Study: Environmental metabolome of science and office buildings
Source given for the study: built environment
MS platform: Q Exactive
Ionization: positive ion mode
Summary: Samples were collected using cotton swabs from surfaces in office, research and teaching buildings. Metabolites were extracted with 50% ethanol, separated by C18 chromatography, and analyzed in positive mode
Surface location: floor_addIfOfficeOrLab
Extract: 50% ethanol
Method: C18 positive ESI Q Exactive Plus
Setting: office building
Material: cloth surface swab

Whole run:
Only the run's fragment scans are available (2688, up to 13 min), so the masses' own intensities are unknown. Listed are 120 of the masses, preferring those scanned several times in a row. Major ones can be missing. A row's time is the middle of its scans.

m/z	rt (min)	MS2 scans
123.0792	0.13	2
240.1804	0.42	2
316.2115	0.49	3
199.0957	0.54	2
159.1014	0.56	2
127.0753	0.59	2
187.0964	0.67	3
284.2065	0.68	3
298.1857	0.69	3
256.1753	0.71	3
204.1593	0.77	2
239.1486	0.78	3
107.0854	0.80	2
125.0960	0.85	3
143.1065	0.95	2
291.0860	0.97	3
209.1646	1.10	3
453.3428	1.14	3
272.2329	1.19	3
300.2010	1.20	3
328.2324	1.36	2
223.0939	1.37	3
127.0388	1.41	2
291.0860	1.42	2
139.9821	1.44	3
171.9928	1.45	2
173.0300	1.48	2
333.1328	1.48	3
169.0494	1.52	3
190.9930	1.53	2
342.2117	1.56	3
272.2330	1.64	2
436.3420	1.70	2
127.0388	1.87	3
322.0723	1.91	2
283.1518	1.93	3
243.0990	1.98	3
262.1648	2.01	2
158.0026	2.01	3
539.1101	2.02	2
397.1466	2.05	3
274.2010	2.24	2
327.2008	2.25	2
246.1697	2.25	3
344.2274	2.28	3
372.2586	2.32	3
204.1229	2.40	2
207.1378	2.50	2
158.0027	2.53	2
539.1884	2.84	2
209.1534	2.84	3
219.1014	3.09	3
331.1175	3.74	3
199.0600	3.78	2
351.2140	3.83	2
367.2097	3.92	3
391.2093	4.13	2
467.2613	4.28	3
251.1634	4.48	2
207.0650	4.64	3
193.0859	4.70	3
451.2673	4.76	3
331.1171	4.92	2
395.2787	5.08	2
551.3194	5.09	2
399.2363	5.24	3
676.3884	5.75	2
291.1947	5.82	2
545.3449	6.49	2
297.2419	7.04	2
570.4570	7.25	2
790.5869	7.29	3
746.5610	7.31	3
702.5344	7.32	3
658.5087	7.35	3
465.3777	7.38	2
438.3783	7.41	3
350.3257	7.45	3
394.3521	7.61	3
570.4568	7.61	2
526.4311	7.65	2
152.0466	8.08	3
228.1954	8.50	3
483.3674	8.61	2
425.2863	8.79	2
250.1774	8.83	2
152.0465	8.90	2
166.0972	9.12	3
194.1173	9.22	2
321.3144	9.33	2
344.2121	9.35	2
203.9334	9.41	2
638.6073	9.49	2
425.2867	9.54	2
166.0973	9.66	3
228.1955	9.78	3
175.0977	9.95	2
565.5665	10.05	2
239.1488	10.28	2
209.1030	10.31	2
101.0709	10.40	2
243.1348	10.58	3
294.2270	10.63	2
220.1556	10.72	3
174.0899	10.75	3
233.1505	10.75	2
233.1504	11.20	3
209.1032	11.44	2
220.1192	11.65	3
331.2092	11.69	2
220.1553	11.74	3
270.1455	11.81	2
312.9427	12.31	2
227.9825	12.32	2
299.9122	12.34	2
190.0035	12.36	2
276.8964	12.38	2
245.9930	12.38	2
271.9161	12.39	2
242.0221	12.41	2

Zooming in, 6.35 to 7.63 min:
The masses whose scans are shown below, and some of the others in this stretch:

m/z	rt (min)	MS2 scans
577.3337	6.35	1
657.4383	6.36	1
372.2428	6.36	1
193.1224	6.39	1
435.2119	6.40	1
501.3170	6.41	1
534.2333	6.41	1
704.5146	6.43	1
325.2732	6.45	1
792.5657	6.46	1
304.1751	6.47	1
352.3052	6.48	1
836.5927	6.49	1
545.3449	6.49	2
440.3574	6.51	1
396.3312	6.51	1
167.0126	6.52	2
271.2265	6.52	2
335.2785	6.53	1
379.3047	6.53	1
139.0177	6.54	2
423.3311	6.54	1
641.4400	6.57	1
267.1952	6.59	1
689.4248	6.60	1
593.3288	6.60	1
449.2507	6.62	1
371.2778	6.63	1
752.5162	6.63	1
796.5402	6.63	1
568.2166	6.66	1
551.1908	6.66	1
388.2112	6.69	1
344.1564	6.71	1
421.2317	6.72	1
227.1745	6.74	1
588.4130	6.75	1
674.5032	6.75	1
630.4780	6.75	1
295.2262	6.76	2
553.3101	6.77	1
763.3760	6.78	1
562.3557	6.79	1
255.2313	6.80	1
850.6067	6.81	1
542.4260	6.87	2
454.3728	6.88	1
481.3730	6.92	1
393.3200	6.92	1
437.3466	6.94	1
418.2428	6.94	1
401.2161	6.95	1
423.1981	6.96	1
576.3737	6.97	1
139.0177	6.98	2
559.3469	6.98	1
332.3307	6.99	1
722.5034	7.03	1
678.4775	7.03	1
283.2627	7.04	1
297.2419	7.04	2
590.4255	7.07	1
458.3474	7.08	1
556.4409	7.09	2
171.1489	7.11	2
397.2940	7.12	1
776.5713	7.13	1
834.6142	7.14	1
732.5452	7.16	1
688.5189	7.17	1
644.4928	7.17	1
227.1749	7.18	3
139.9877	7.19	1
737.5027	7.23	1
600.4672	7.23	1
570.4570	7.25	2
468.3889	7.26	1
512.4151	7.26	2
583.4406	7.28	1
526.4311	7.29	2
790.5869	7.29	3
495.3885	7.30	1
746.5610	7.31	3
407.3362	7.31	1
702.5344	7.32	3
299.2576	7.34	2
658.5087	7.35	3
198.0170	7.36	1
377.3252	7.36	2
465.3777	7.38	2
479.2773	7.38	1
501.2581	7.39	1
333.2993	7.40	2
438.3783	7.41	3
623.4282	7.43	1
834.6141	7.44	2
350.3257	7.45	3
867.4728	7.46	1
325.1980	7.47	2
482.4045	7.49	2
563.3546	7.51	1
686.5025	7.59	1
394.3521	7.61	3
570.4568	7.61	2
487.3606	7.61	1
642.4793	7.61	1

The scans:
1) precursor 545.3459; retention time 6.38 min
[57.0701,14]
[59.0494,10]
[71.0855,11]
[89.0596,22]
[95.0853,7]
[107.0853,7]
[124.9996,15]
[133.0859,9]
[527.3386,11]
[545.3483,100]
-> Tentative composition C32H49O7+. This scan alone may not settle the call. (p = 0.88).
Peak assignments: 57.0701: C4H9+ | 59.0494: C3H7O+ | 71.0855: C5H11+ | 95.0853: C7H11+ | 107.0853: C8H11+ | 545.3483: C32H49O7+ (precursor)

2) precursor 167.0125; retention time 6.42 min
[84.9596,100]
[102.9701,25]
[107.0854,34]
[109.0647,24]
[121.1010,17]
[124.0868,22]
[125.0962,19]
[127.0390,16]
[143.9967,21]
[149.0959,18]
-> Reads as calcium adduct ion (CaC5H7N2O2+). (p = 0.54)

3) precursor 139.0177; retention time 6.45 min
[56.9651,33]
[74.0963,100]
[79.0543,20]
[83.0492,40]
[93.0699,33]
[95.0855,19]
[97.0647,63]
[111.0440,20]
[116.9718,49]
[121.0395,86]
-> No confident match or formula.

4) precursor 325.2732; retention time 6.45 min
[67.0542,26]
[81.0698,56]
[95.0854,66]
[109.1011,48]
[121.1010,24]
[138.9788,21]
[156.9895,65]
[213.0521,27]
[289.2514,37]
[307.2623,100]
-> C20H37O3+; most likely C20H36O3 as [M+H]+. No structure assigned. (p = 0.75).
Peak assignments: 67.0542: C5H7+ | 81.0698: C6H9+ | 95.0854: C7H11+ | 109.1011: C8H13+ | 121.1010: C9H13+ | 289.2514: C20H33O+ | 307.2623: C20H35O2+

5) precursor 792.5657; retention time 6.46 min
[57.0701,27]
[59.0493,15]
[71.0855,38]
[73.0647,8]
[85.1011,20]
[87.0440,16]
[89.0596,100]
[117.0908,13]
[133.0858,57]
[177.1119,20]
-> Tentatively CCCCCCCCCCOCCOCCOCCOCCOCCOCCOCCOCCOCCOCCOCCOCCOCCOCCO or a related isomer (C38H78O15, [M+NH4]+). (p = 0.70).
Peak assignments: 57.0701: C4H9+ | 59.0493: C3H7O+ | 71.0855: C5H11+ | 73.0647: C4H9O+ | 85.1011: C6H13+ | 87.0440: C4H7O2+ | 89.0596: C4H9O2+ | 117.0908: C6H13O2+ | 133.0858: C6H13O3+ | 177.1119: C8H17O4+

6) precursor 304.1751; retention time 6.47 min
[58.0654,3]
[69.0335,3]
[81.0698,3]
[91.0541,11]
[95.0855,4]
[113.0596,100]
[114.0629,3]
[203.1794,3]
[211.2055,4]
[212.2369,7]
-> Tentatively C=C(C)C(=O)OCCOCCOCCOC(=O)C(=C)C or a related isomer (C14H22O6, [M+NH4]+). (p = 0.52). Likely class: Carboxylic acids and derivatives.
Chance of each structure for C14H22O6 [M+NH4]+: C=C(C)C(=O)OCCOCCOCCOC(=O)C(=C)C, p=0.46 | other, p=0.54
Peak assignments: 91.0541: C7H7+ | 113.0596: C6H9O2+

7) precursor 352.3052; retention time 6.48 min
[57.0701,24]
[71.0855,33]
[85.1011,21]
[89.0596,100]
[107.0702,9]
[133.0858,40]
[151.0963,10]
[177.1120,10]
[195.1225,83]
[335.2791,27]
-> Tentatively 2-[2-[2-(2-decoxyethoxy)ethoxy]ethoxy]ethanol, CCCCCCCCCCOCCOCCOCCOCCO or a related isomer (C18H38O5, [M+NH4]+). (p = 0.56). Likely class: Organooxygen compounds.
Peak assignments: 57.0701: C4H9+ | 71.0855: C5H11+ | 85.1011: C6H13+ | 107.0702: C4H11O3+ | 151.0963: C6H15O4+ | 195.1225: C8H19O5+ | 335.2791: C18H39O5+

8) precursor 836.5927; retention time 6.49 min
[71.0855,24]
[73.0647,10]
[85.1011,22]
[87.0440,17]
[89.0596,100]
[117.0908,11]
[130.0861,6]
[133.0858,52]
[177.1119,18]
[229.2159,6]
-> Tentatively CCCCCCCCCCOCCOCCOCCOCCOCCOCCOCCOCCOCCOCCOCCOCCOCCOCCOCCO or a related isomer (C40H82O16, [M+NH4]+). (p = 0.51).
Chance of each structure for C40H82O16 [M+NH4]+: CCCCCCCCCCOCCOCCOCCOCCOCCOCCOCCOCCOCCOCCOCCOCCOCCOCCOCCO, p=0.29 | other, p=0.71
Peak assignments: 71.0855: C5H11+ | 73.0647: C4H9O+ | 85.1011: C6H13+ | 87.0440: C4H7O2+ | 89.0596: C4H9O2+ | 117.0908: C6H13O2+ | 133.0858: C6H13O3+ | 177.1119: C8H17O4+ | 229.2159: C14H29O2+

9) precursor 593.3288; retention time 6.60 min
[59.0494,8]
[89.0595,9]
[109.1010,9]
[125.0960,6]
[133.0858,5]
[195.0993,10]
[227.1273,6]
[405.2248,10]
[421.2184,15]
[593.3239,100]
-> Fragments with one fitting formula: 133.0858 C6H13O3+, 125.0960 C8H13O+, 109.1010 C8H13+, 89.0595 C4H9O2+, 59.0494 C3H7O+. Commonly read as 133.0858 (polyethylene glycol unit), 89.0595 (polyethylene glycol unit), though other structures fit. Ranked ion formulas (unconfirmed): C30H50NaO10+, score 0.34.

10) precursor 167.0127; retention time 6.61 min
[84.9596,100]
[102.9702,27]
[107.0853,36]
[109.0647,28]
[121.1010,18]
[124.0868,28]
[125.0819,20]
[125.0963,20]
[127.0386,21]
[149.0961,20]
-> Reads as calcium adduct ion (CaC5H7N2O2+). (p = 0.54)

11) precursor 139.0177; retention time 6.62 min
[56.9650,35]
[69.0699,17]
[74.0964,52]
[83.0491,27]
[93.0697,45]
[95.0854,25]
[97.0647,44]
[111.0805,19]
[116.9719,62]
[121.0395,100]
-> No confident match or formula.

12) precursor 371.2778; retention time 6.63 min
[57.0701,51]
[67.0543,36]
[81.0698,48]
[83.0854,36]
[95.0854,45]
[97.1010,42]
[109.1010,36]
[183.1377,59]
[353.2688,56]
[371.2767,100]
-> Tentative composition C21H39O5+. (p = 0.68).
Peak assignments: 57.0701: C4H9+ | 67.0543: C5H7+ | 81.0698: C6H9+ | 83.0854: C6H11+ | 95.0854: C7H11+ | 97.1010: C7H13+ | 109.1010: C8H13+ | 183.1377: C11H19O2+ | 353.2688: C21H37O4+ | 371.2767: C21H39O5+ (precursor)

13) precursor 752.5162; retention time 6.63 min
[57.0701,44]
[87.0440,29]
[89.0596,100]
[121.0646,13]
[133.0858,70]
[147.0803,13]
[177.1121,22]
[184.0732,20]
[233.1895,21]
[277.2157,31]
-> C38H74NO13+; most likely C38H70O13 as [M+NH4]+. No structure assigned. (p = 0.94). Likely class: Benzene and substituted derivatives.
Chance of each structure for C38H70O13 [M+NH4]+: CC(C)(C)CC(C)(C)c1ccc(OCCOCCOCCOCCOCCOCCOCCOCCOCCOCCOCCOCCO)cc1, p=0.48 | CCCCCCCCc1ccc(OCCOCCOCCOCCOCCOCCOCCOCCOCCOCCOCCOCCO)cc1, p=0.09 | other, p=0.43
Peak assignments: 57.0701: C4H9+ | 87.0440: C4H7O2+ | 89.0596: C4H9O2+ | 121.0646: C8H9O+ | 133.0858: C6H13O3+ | 147.0803: C10H11O+ | 177.1121: C8H17O4+ | 233.1895: C16H25O+ | 277.2157: C18H29O2+

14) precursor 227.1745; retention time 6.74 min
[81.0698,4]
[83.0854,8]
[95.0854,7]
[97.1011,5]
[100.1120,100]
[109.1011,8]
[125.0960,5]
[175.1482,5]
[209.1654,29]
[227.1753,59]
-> C12H23N2O2+; most likely C12H22N2O2 as [M+H]+. No structure assigned. (p = 0.86).
Chance of each structure for C12H22N2O2 [M+H]+: 1,8-diazacyclotetradecane-2,7-dione, O=C1CCCCC(=O)NCCCCCCN1, p=0.21 | other, p=0.79
Peak assignments: 83.0854: C6H11+ | 95.0854: C7H11+ | 97.1011: C7H13+ | 100.1120: C6H14N+ | 109.1011: C8H13+ | 125.0960: C8H13O+ | 209.1654: C12H21N2O+ | 227.1753: C12H23N2O2+ (precursor)

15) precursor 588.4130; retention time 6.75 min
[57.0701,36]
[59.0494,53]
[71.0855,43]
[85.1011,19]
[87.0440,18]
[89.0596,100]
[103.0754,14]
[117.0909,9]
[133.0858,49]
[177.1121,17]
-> Fragments with one fitting formula: 133.0858 C6H13O3+, 117.0909 C6H13O2+, 103.0754 C5H11O2+, 89.0596 C4H9O2+, 87.0440 C4H7O2+, 85.1011 C6H13+, 71.0855 C5H11+, 59.0494 C3H7O+, 57.0701 C4H9+. Commonly read as 133.0858 (polyethylene glycol unit), 89.0596 (polyethylene glycol unit), though other structures fit.

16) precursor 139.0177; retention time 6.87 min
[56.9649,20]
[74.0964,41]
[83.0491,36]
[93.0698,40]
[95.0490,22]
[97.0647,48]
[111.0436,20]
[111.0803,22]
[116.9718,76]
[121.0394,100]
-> Unassigned.

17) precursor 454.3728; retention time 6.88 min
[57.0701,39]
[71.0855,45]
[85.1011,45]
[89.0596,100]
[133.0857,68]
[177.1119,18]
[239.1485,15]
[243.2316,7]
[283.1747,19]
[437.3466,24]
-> Tentatively CCCCCCCCCCCOCCOCCOCCOCCOCCOCCO or a related isomer (C23H48O7, [M+NH4]+). (p = 0.66).
Peak assignments: 57.0701: C4H9+ | 71.0855: C5H11+ | 85.1011: C6H13+ | 89.0596: C4H9O2+ | 133.0857: C6H13O3+ | 177.1119: C8H17O4+ | 239.1485: C10H23O6+ | 243.2316: C15H31O2+ | 283.1747: C12H27O7+ | 437.3466: C23H49O7+

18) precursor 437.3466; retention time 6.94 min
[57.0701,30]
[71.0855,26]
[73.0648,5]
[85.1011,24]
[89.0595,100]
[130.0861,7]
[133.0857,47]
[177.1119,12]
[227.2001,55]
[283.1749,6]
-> Elutes with scan 17, and the two masses fit one molecule, C23H48O7, as [M+NH4]+ there and [M+H]+ here. The ion is then C23H49O7+.
Chance of each structure for C23H48O7 [M+H]+: CCCCCCCCCCCOCCOCCOCCOCCOCCOCCO, p=0.47 | other, p=0.53
Peak assignments: 57.0701: C4H9+ | 71.0855: C5H11+ | 73.0648: C4H9O+ | 85.1011: C6H13+ | 89.0595: C4H9O2+ | 133.0857: C6H13O3+ | 177.1119: C8H17O4+ | 227.2001: C14H27O2+ | 283.1749: C12H27O7+

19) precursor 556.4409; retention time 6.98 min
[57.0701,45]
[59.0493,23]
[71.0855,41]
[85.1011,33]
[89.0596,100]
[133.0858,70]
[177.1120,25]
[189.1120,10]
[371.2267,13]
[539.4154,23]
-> Ion formula C28H62NO9+; adduct and structure open. (p = 1.00). Likely class: Organooxygen compounds.
Peak assignments: 57.0701: C4H9+ | 59.0493: C3H7O+ | 71.0855: C5H11+ | 85.1011: C6H13+ | 89.0596: C4H9O2+ | 133.0858: C6H13O3+ | 177.1120: C8H17O4+ | 189.1120: C9H17O4+ | 371.2267: C16H35O9+ | 539.4154: C28H59O9+

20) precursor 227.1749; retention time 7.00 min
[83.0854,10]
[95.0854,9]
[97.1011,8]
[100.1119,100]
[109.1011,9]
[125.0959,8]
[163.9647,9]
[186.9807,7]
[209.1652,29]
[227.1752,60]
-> Ion formula C12H23N2O2+; adduct and structure open. (p = 0.95).
Peak assignments: 83.0854: C6H11+ | 95.0854: C7H11+ | 97.1011: C7H13+ | 100.1119: C6H14N+ | 109.1011: C8H13+ | 125.0959: C8H13O+ | 209.1652: C12H21N2O+ | 227.1752: C12H23N2O2+ (precursor)

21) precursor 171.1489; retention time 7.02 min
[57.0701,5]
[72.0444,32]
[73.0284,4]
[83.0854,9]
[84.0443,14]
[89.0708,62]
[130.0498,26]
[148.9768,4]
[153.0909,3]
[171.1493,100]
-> C9H19N2O+; most likely C9H18N2O as [M+H]+. No structure assigned. (p = 0.92).
Chance of each structure for C9H18N2O [M+H]+: 3-Cyclohexyl-1,1-dimethylurea, CN(C)C(=O)NC1CCCCC1, p=0.14 | other, p=0.86
Peak assignments: 57.0701: C4H9+ | 72.0444: C3H6NO+ | 83.0854: C6H11+ | 84.0443: C4H6NO+ | 89.0708: C3H9N2O+ | 171.1493: C9H19N2O+ (precursor)

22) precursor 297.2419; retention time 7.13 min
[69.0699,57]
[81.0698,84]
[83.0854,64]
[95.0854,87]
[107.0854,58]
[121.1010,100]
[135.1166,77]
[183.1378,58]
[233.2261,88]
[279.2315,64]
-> Ion formula C18H33O3+; adduct and structure open. (p = 1.00).
Peak assignments: 69.0699: C5H9+ | 81.0698: C6H9+ | 83.0854: C6H11+ | 95.0854: C7H11+ | 107.0854: C8H11+ | 121.1010: C9H13+ | 135.1166: C10H15+ | 183.1378: C11H19O2+ | 233.2261: C17H29+ | 279.2315: C18H31O2+

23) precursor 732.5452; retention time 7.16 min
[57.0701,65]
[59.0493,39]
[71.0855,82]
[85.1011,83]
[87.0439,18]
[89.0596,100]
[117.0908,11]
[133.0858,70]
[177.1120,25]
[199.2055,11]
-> Tentatively CCCCCCCCCCCCOCCOCCOCCOCCOCCOCCOCCOCCOCCOCCOCCOCCO or a related isomer (C36H74O13, [M+NH4]+). (p = 0.52). Likely class: Organooxygen compounds.
Peak assignments: 57.0701: C4H9+ | 59.0493: C3H7O+ | 71.0855: C5H11+ | 85.1011: C6H13+ | 87.0439: C4H7O2+ | 89.0596: C4H9O2+ | 117.0908: C6H13O2+ | 133.0858: C6H13O3+ | 177.1120: C8H17O4+ | 199.2055: C13H27O+

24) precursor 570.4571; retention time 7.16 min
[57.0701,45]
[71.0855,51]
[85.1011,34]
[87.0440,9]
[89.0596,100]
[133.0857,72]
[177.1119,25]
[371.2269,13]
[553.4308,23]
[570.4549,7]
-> Ion formula C29H64NO9+; adduct and structure open. (p = 1.00). Likely class: Organooxygen compounds.
Peak assignments: 57.0701: C4H9+ | 71.0855: C5H11+ | 85.1011: C6H13+ | 87.0440: C4H7O2+ | 89.0596: C4H9O2+ | 133.0857: C6H13O3+ | 177.1119: C8H17O4+ | 371.2269: C16H35O9+ | 553.4308: C29H61O9+ | 570.4549: C29H64NO9+ (precursor)

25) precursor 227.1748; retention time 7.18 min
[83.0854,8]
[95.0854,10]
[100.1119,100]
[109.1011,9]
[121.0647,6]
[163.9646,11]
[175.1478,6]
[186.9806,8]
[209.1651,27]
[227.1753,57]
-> Tentative composition C12H23N2O2+. (p = 0.83).
Peak assignments: 83.0854: C6H11+ | 95.0854: C7H11+ | 100.1119: C6H14N+ | 109.1011: C8H13+ | 121.0647: C8H9O+ | 209.1651: C12H21N2O+ | 227.1753: C12H23N2O2+ (precursor)

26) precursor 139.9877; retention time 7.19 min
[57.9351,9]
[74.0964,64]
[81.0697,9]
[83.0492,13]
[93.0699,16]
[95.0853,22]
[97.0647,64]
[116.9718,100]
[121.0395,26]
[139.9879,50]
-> Likely inorganic or metal-containing ion. This scan alone may not settle the call. (p = 0.78)

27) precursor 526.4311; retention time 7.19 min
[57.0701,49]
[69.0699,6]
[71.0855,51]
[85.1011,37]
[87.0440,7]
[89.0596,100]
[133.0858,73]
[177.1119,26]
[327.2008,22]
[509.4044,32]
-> Tentatively CCCCCCCCCCCCCOCCOCCOCCOCCOCCOCCOCCO or a related isomer (C27H56O8, [M+NH4]+). (p = 0.68).
Peak assignments: 57.0701: C4H9+ | 69.0699: C5H9+ | 71.0855: C5H11+ | 85.1011: C6H13+ | 87.0440: C4H7O2+ | 327.2008: C14H31O8+ | 509.4044: C27H57O8+

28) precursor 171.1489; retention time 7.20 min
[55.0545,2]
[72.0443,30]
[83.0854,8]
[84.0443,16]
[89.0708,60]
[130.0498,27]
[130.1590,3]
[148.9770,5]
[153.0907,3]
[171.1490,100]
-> C9H19N2O+; most likely C9H18N2O as [M+H]+. No structure assigned. (p = 0.92).
Chance of each structure for C9H18N2O [M+H]+: 3-Cyclohexyl-1,1-dimethylurea, CN(C)C(=O)NC1CCCCC1, p=0.14 | other, p=0.86
Peak assignments: 55.0545: C4H7+ | 72.0443: C3H6NO+ | 83.0854: C6H11+ | 84.0443: C4H6NO+ | 89.0708: C3H9N2O+ | 171.1490: C9H19N2O+ (precursor)

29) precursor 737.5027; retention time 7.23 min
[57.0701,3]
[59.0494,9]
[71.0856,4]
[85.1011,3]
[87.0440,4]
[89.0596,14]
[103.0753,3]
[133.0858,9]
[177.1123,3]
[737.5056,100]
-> Elutes with scan 23, and the two masses fit one molecule, C36H74O13, as [M+NH4]+ there and [M+Na]+ here. So this ion is probably C36H74NaO13+.
Peak assignments: 57.0701: C4H9+ | 59.0494: C3H7O+ | 71.0856: C5H11+ | 85.1011: C6H13+ | 87.0440: C4H7O2+ | 89.0596: C4H9O2+ | 103.0753: C5H11O2+ | 133.0858: C6H13O3+ | 177.1123: C8H17O4+ | 737.5056: C36H74NaO13+ (precursor)

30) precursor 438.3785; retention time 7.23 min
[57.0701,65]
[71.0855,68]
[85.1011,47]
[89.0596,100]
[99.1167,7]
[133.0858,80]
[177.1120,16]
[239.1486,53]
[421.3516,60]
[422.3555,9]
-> C23H52NO6+; most likely C23H48O6 as [M+NH4]+. No structure assigned. (p = 0.98). Likely class: Organooxygen compounds.
Peak assignments: 57.0701: C4H9+ | 71.0855: C5H11+ | 85.1011: C6H13+ | 99.1167: C7H15+ | 239.1486: C10H23O6+ | 421.3516: C23H49O6+

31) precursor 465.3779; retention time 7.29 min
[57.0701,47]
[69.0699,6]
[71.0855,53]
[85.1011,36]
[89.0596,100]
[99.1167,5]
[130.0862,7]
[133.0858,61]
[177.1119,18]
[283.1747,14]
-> C25H53O7+; most likely C25H52O7 as [M+H]+. No structure assigned. (p = 0.97). Likely class: Organooxygen compounds.
Peak assignments: 57.0701: C4H9+ | 69.0699: C5H9+ | 71.0855: C5H11+ | 85.1011: C6H13+ | 99.1167: C7H15+ | 283.1747: C12H27O7+

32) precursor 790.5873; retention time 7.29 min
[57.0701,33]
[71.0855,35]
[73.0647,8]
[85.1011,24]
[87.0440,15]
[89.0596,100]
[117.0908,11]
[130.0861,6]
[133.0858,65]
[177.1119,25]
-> C39H84NO14+; most likely C39H80O14 as [M+NH4]+. No structure assigned. (p = 0.89). Likely class: Organooxygen compounds.
Chance of each structure for C39H80O14 [M+NH4]+: CCCCCCCCCCCCCOCCOCCOCCOCCOCCOCCOCCOCCOCCOCCOCCOCCOCCO, p=0.26 | CC(C)CCCCCCCCCCOCCOCCOCCOCCOCCOCCOCCOCCOCCOCCOCCOCCOCCO, p=0.05 | other, p=0.69
Peak assignments: 57.0701: C4H9+ | 71.0855: C5H11+ | 73.0647: C4H9O+ | 85.1011: C6H13+ | 87.0440: C4H7O2+ | 89.0596: C4H9O2+ | 117.0908: C6H13O2+ | 133.0858: C6H13O3+ | 177.1119: C8H17O4+

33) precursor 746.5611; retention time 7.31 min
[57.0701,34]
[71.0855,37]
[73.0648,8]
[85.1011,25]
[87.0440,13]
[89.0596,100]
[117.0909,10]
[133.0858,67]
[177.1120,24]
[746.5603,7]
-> C37H80NO13+; most likely C37H76O13 as [M+NH4]+. No structure assigned. (p = 0.96). Likely class: Organooxygen compounds.
Peak assignments: 57.0701: C4H9+ | 71.0855: C5H11+ | 73.0648: C4H9O+ | 85.1011: C6H13+ | 87.0440: C4H7O2+ | 89.0596: C4H9O2+ | 117.0909: C6H13O2+ | 133.0858: C6H13O3+ | 177.1120: C8H17O4+ | 746.5603: C37H80NO13+ (precursor)

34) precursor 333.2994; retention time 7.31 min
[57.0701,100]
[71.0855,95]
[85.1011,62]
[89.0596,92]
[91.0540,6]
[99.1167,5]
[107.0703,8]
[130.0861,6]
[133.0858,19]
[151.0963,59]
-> Tentatively 2-[2-(2-tridecoxyethoxy)ethoxy]ethanol, CCCCCCCCCCCCCOCCOCCOCCO or a related isomer (C19H40O4, [M+H]+). (p = 0.64). Likely class: Organooxygen compounds.
Peak assignments: 57.0701: C4H9+ | 71.0855: C5H11+ | 85.1011: C6H13+ | 91.0540: C7H7+ | 99.1167: C7H15+ | 107.0703: C4H11O3+ | 151.0963: C6H15O4+

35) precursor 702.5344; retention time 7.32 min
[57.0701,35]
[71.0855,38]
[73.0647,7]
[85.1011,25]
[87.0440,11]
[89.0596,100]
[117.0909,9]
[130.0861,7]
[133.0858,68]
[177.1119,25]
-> C35H76NO12+; most likely C35H72O12 as [M+NH4]+. No structure assigned. (p = 0.95).
Peak assignments: 57.0701: C4H9+ | 71.0855: C5H11+ | 73.0647: C4H9O+ | 85.1011: C6H13+ | 87.0440: C4H7O2+ | 89.0596: C4H9O2+ | 117.0909: C6H13O2+ | 133.0858: C6H13O3+ | 177.1119: C8H17O4+

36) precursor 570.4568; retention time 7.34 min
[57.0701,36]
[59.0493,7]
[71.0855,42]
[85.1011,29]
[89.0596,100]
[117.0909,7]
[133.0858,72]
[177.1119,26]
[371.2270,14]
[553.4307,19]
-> Ion formula C29H64NO9+; adduct and structure open. (p = 1.00). Likely class: Organooxygen compounds.
Peak assignments: 57.0701: C4H9+ | 59.0493: C3H7O+ | 71.0855: C5H11+ | 85.1011: C6H13+ | 89.0596: C4H9O2+ | 117.0909: C6H13O2+ | 133.0858: C6H13O3+ | 177.1119: C8H17O4+ | 371.2270: C16H35O9+ | 553.4307: C29H61O9+

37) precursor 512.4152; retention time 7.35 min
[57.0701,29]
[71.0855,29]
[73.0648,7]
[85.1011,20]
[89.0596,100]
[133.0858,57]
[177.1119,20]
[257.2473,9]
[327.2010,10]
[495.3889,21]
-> Ion formula C26H58NO8+; adduct and structure open. (p = 1.00). Likely class: Organooxygen compounds.
Peak assignments: 57.0701: C4H9+ | 71.0855: C5H11+ | 73.0648: C4H9O+ | 85.1011: C6H13+ | 89.0596: C4H9O2+ | 133.0858: C6H13O3+ | 177.1119: C8H17O4+ | 257.2473: C16H33O2+ | 327.2010: C14H31O8+ | 495.3889: C26H55O8+

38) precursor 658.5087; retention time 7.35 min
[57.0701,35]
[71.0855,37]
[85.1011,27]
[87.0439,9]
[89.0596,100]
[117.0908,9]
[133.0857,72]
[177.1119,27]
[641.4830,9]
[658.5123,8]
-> Ion formula C33H72NO11+; adduct and structure open. (p = 1.00). Likely class: Organooxygen compounds.
Peak assignments: 57.0701: C4H9+ | 71.0855: C5H11+ | 85.1011: C6H13+ | 87.0439: C4H7O2+ | 89.0596: C4H9O2+ | 117.0908: C6H13O2+ | 133.0857: C6H13O3+ | 177.1119: C8H17O4+ | 641.4830: C33H69O11+ | 658.5123: C33H72NO11+ (precursor)

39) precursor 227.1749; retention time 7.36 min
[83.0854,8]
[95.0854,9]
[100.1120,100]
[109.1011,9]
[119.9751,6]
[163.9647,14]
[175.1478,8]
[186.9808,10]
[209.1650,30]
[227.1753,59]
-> Ion formula C12H23N2O2+; adduct and structure open. (p = 0.95).
Peak assignments: 83.0854: C6H11+ | 95.0854: C7H11+ | 100.1120: C6H14N+ | 109.1011: C8H13+ | 209.1650: C12H21N2O+ | 227.1753: C12H23N2O2+ (precursor)

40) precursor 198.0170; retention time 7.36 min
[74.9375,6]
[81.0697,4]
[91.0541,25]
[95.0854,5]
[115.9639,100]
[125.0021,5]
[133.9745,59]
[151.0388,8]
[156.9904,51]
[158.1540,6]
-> Not annotated.

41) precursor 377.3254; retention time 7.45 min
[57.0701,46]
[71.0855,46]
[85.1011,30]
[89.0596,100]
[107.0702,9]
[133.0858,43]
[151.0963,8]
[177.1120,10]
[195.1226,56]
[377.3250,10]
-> Tentatively 2-[2-[2-(2-tridecoxyethoxy)ethoxy]ethoxy]ethanol, CCCCCCCCCCCCCOCCOCCOCCOCCO or a related isomer (C21H44O5, [M+H]+). (p = 0.58). Likely class: Organooxygen compounds.
Peak assignments: 57.0701: C4H9+ | 71.0855: C5H11+ | 85.1011: C6H13+ | 107.0702: C4H11O3+ | 151.0963: C6H15O4+ | 195.1226: C8H19O5+ | 377.3250: C21H45O5+ (precursor)

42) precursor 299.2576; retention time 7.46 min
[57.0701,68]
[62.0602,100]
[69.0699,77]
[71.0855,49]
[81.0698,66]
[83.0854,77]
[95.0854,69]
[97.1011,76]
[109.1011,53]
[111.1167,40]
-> Ion formula C18H35O3+; adduct and structure open. (p = 1.00). Likely class: Fatty Acyls.
Peak assignments: 57.0701: C4H9+ | 69.0699: C5H9+ | 71.0855: C5H11+ | 81.0698: C6H9+ | 83.0854: C6H11+ | 95.0854: C7H11+ | 97.1011: C7H13+ | 109.1011: C8H13+ | 111.1167: C8H15+

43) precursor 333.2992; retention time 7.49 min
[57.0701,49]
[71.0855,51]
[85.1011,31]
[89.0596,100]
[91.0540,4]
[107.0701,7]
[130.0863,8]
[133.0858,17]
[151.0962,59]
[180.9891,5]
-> Tentatively 2-[2-(2-tridecoxyethoxy)ethoxy]ethanol, CCCCCCCCCCCCCOCCOCCOCCO or a related isomer (C19H40O4, [M+H]+). (p = 0.65). Likely class: Organooxygen compounds.
Peak assignments: 57.0701: C4H9+ | 71.0855: C5H11+ | 85.1011: C6H13+ | 91.0540: C7H7+ | 107.0701: C4H11O3+ | 151.0962: C6H15O4+

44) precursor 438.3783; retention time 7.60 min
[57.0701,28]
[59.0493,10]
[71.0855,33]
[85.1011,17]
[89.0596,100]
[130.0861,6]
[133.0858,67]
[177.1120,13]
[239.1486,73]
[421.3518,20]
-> C23H52NO6+; most likely C23H48O6 as [M+NH4]+. No structure assigned. (p = 0.89). Likely class: Organooxygen compounds.
Peak assignments: 57.0701: C4H9+ | 59.0493: C3H7O+ | 71.0855: C5H11+ | 85.1011: C6H13+ | 239.1486: C10H23O6+ | 421.3518: C23H49O6+

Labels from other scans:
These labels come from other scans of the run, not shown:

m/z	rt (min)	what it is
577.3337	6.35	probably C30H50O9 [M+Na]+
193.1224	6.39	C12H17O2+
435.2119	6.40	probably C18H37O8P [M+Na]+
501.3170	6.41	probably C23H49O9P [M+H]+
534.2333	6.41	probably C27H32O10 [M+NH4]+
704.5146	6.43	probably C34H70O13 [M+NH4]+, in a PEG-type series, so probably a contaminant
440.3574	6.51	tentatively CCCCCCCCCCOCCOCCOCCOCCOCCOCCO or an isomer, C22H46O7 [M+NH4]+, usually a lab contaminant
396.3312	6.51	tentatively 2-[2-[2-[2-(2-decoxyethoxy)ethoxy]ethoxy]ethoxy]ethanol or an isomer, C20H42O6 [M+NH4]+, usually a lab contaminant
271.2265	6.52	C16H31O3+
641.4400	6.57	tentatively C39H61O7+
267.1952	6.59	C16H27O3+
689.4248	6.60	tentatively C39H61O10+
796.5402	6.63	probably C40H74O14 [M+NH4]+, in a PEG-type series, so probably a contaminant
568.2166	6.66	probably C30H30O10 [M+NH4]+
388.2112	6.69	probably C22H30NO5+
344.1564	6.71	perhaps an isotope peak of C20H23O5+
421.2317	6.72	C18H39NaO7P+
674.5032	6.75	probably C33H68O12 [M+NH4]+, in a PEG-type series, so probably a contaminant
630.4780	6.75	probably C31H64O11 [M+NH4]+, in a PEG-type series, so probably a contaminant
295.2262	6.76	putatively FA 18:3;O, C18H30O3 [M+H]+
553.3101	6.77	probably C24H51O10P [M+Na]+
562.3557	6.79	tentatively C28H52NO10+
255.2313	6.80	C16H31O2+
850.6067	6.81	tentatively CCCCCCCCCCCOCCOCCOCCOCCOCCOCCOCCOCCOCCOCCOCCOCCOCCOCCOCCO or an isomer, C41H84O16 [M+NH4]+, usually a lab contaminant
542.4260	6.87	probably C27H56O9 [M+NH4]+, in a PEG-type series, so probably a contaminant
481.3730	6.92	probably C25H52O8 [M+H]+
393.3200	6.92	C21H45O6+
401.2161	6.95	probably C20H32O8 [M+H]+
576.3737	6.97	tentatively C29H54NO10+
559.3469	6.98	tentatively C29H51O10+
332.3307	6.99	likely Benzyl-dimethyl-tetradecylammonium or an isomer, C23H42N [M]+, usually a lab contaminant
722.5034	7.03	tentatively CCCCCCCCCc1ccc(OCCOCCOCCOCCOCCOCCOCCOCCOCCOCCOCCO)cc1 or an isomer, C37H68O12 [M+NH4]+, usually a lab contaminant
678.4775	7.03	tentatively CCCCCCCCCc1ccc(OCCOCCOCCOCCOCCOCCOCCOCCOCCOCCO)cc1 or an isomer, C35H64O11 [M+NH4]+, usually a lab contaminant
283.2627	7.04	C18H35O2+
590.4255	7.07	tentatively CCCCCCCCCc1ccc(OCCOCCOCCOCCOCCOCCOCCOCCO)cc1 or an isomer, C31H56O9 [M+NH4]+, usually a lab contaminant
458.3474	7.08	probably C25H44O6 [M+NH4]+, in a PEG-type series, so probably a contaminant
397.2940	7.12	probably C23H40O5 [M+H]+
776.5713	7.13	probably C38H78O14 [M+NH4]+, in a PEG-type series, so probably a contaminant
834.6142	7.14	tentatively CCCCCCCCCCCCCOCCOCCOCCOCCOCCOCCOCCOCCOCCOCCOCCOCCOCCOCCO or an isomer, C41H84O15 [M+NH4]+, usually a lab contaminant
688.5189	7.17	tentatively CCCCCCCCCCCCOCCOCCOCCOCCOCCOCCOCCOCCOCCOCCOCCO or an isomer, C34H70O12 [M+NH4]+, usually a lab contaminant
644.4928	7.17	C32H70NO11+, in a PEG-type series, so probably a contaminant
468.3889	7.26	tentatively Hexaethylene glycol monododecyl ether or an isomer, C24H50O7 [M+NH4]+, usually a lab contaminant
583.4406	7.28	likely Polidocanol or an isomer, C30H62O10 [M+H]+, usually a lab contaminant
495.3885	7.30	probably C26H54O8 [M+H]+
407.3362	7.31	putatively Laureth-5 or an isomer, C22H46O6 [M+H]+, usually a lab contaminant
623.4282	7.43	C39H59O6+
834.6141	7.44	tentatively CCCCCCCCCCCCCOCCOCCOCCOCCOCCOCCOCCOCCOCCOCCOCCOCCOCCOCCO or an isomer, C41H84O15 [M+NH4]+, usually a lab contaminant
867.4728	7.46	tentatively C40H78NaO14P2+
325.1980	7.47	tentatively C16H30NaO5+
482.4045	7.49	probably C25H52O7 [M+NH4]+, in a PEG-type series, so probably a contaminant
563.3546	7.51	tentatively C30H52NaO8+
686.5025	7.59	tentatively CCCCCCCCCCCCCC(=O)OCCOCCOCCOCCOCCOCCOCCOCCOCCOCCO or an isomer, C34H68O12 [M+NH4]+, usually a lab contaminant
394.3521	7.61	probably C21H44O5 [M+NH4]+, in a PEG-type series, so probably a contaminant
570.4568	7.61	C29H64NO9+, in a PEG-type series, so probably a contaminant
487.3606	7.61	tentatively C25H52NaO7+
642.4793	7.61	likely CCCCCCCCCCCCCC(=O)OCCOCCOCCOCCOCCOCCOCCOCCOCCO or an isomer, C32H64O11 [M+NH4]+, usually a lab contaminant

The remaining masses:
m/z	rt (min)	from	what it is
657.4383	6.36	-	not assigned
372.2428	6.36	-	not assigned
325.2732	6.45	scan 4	probably C20H36O3 [M+H]+
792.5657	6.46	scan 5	tentatively CCCCCCCCCCOCCOCCOCCOCCOCCOCCOCCOCCOCCOCCOCCOCCOCCOCCO or an isomer, C38H78O15 [M+NH4]+, usually a lab contaminant
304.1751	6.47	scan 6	tentatively C=C(C)C(=O)OCCOCCOCCOC(=O)C(=C)C or an isomer, C14H22O6 [M+NH4]+, usually a lab contaminant
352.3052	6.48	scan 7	tentatively 2-[2-[2-(2-decoxyethoxy)ethoxy]ethoxy]ethanol or an isomer, C18H38O5 [M+NH4]+, usually a lab contaminant
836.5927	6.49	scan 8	tentatively CCCCCCCCCCOCCOCCOCCOCCOCCOCCOCCOCCOCCOCCOCCOCCOCCOCCOCCO or an isomer, C40H82O16 [M+NH4]+, usually a lab contaminant
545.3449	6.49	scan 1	tentatively C32H49O7+
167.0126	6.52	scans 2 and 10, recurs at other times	probably a calcium adduct ion (perhaps background, or a peak's tail)
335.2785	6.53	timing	probably [M+H]+ of the molecule that gives 352.3052 (C18H38O5), usually a lab contaminant
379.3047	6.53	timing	probably [M+H]+ of the molecule that gives 396.3312 (C20H42O6), usually a lab contaminant
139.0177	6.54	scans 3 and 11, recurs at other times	not assigned (perhaps background, or a peak's tail)
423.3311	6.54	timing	probably [M+H]+ of the molecule that gives 440.3574 (tentatively CCCCCCCCCCOCCOCCOCCOCCOCCOCCO or an isomer), usually a lab contaminant
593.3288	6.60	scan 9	not assigned
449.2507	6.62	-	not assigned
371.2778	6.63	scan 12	tentatively C21H39O5+
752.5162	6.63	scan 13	probably C38H70O13 [M+NH4]+, in a PEG-type series, so probably a contaminant
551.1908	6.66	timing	probably [M+H]+ of the molecule that gives 568.2166 (C30H30O10)
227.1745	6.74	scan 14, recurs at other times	probably C12H22N2O2 [M+H]+ (perhaps background, or a peak's tail)
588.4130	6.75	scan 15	not assigned
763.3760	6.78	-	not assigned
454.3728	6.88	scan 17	tentatively CCCCCCCCCCCOCCOCCOCCOCCOCCOCCO or an isomer, C23H48O7 [M+NH4]+, usually a lab contaminant
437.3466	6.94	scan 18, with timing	probably [M+H]+ of the molecule that gives 454.3728 (tentatively CCCCCCCCCCCOCCOCCOCCOCCOCCOCCO or an isomer), usually a lab contaminant
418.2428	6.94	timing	probably [M+NH4]+ of the molecule that gives 401.2161 (C20H32O8)
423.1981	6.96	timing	probably [M+Na]+ of the molecule that gives 401.2161 (C20H32O8)
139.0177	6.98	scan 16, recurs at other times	not assigned (perhaps background, or a peak's tail)
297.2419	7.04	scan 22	C18H33O3+
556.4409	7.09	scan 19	C28H62NO9+, in a PEG-type series, so probably a contaminant
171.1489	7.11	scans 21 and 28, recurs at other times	probably C9H18N2O [M+H]+ (perhaps background, or a peak's tail)
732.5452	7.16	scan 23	tentatively CCCCCCCCCCCCOCCOCCOCCOCCOCCOCCOCCOCCOCCOCCOCCOCCO or an isomer, C36H74O13 [M+NH4]+, usually a lab contaminant
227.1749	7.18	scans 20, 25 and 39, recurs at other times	C12H23N2O2+ (perhaps background, or a peak's tail)
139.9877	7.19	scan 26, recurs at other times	probably an inorganic or metal-containing ion (perhaps background, or a peak's tail)
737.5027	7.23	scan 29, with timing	probably [M+Na]+ of the molecule that gives 732.5452 (C36H74O13), usually a lab contaminant
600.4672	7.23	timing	probably [M+NH4]+ of the molecule that gives 583.4406 (likely Polidocanol or an isomer), usually a lab contaminant
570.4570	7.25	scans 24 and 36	C29H64NO9+, in a PEG-type series, so probably a contaminant
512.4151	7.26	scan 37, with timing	probably [M+NH4]+ of the molecule that gives 495.3885 (C26H54O8)
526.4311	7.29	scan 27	tentatively CCCCCCCCCCCCCOCCOCCOCCOCCOCCOCCOCCO or an isomer, C27H56O8 [M+NH4]+, usually a lab contaminant
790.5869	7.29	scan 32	probably C39H80O14 [M+NH4]+
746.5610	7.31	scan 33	probably C37H76O13 [M+NH4]+
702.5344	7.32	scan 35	probably C35H72O12 [M+NH4]+
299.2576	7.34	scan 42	C18H35O3+
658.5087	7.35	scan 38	C33H72NO11+
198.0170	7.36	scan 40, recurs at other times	not assigned (perhaps background, or a peak's tail)
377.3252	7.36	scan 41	tentatively 2-[2-[2-(2-tridecoxyethoxy)ethoxy]ethoxy]ethanol or an isomer, C21H44O5 [M+H]+, usually a lab contaminant
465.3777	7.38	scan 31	probably C25H52O7 [M+H]+
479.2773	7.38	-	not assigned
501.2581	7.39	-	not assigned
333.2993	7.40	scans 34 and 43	tentatively 2-[2-(2-tridecoxyethoxy)ethoxy]ethanol or an isomer, C19H40O4 [M+H]+, usually a lab contaminant
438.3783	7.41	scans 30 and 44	probably C23H48O6 [M+NH4]+, in a PEG-type series, so probably a contaminant
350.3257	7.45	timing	probably [M+NH4]+ of the molecule that gives 333.2993 (tentatively 2-[2-(2-tridecoxyethoxy)ethoxy]ethanol or an isomer), usually a lab contaminant

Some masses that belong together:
- At 6.48 min, 2 masses probably come from one molecule, tentatively 2-[2-[2-(2-decoxyethoxy)ethoxy]ethoxy]ethanol or an isomer (C18H38O5), usually a lab contaminant: 352.3052 [M+NH4]+ and 335.2785 [M+H]+.
- At 6.51 min, 2 masses probably come from one molecule, tentatively CCCCCCCCCCOCCOCCOCCOCCOCCOCCO or an isomer (C22H46O7), usually a lab contaminant: 440.3574 [M+NH4]+ and 423.3311 [M+H]+.
- At 6.51 min, 2 masses probably come from one molecule, tentatively 2-[2-[2-[2-(2-decoxyethoxy)ethoxy]ethoxy]ethoxy]ethanol or an isomer (C20H42O6), usually a lab contaminant: 396.3312 [M+NH4]+ and 379.3047 [M+H]+.
- At 6.66 min, 2 masses probably come from one molecule, C30H30O10: 568.2166 [M+NH4]+ and 551.1908 [M+H]+.
- At 6.88 min, 2 masses probably come from one molecule, tentatively CCCCCCCCCCCOCCOCCOCCOCCOCCOCCO or an isomer (C23H48O7), usually a lab contaminant: 454.3728 [M+NH4]+ and 437.3466 [M+H]+.
- At 6.95 min, 3 masses probably come from one molecule, C20H32O8: 401.2161 [M+H]+, 423.1981 [M+Na]+ and 418.2428 [M+NH4]+.
- At 7.16 min, 2 masses probably come from one molecule, tentatively CCCCCCCCCCCCOCCOCCOCCOCCOCCOCCOCCOCCOCCOCCOCCOCCO or an isomer (C36H74O13), usually a lab contaminant: 732.5452 [M+NH4]+ and 737.5027 [M+Na]+.
- At 7.28 min, 2 masses probably come from one molecule, likely Polidocanol or an isomer (C30H62O10), usually a lab contaminant: 583.4406 [M+H]+ and 600.4672 [M+NH4]+.
- At 7.30 min, 2 masses probably come from one molecule, C26H54O8: 495.3885 [M+H]+ and 512.4151 [M+NH4]+.
- At 7.40 min, 2 masses probably come from one molecule, tentatively 2-[2-(2-tridecoxyethoxy)ethoxy]ethanol or an isomer (C19H40O4), usually a lab contaminant: 333.2993 [M+H]+ and 350.3257 [M+NH4]+.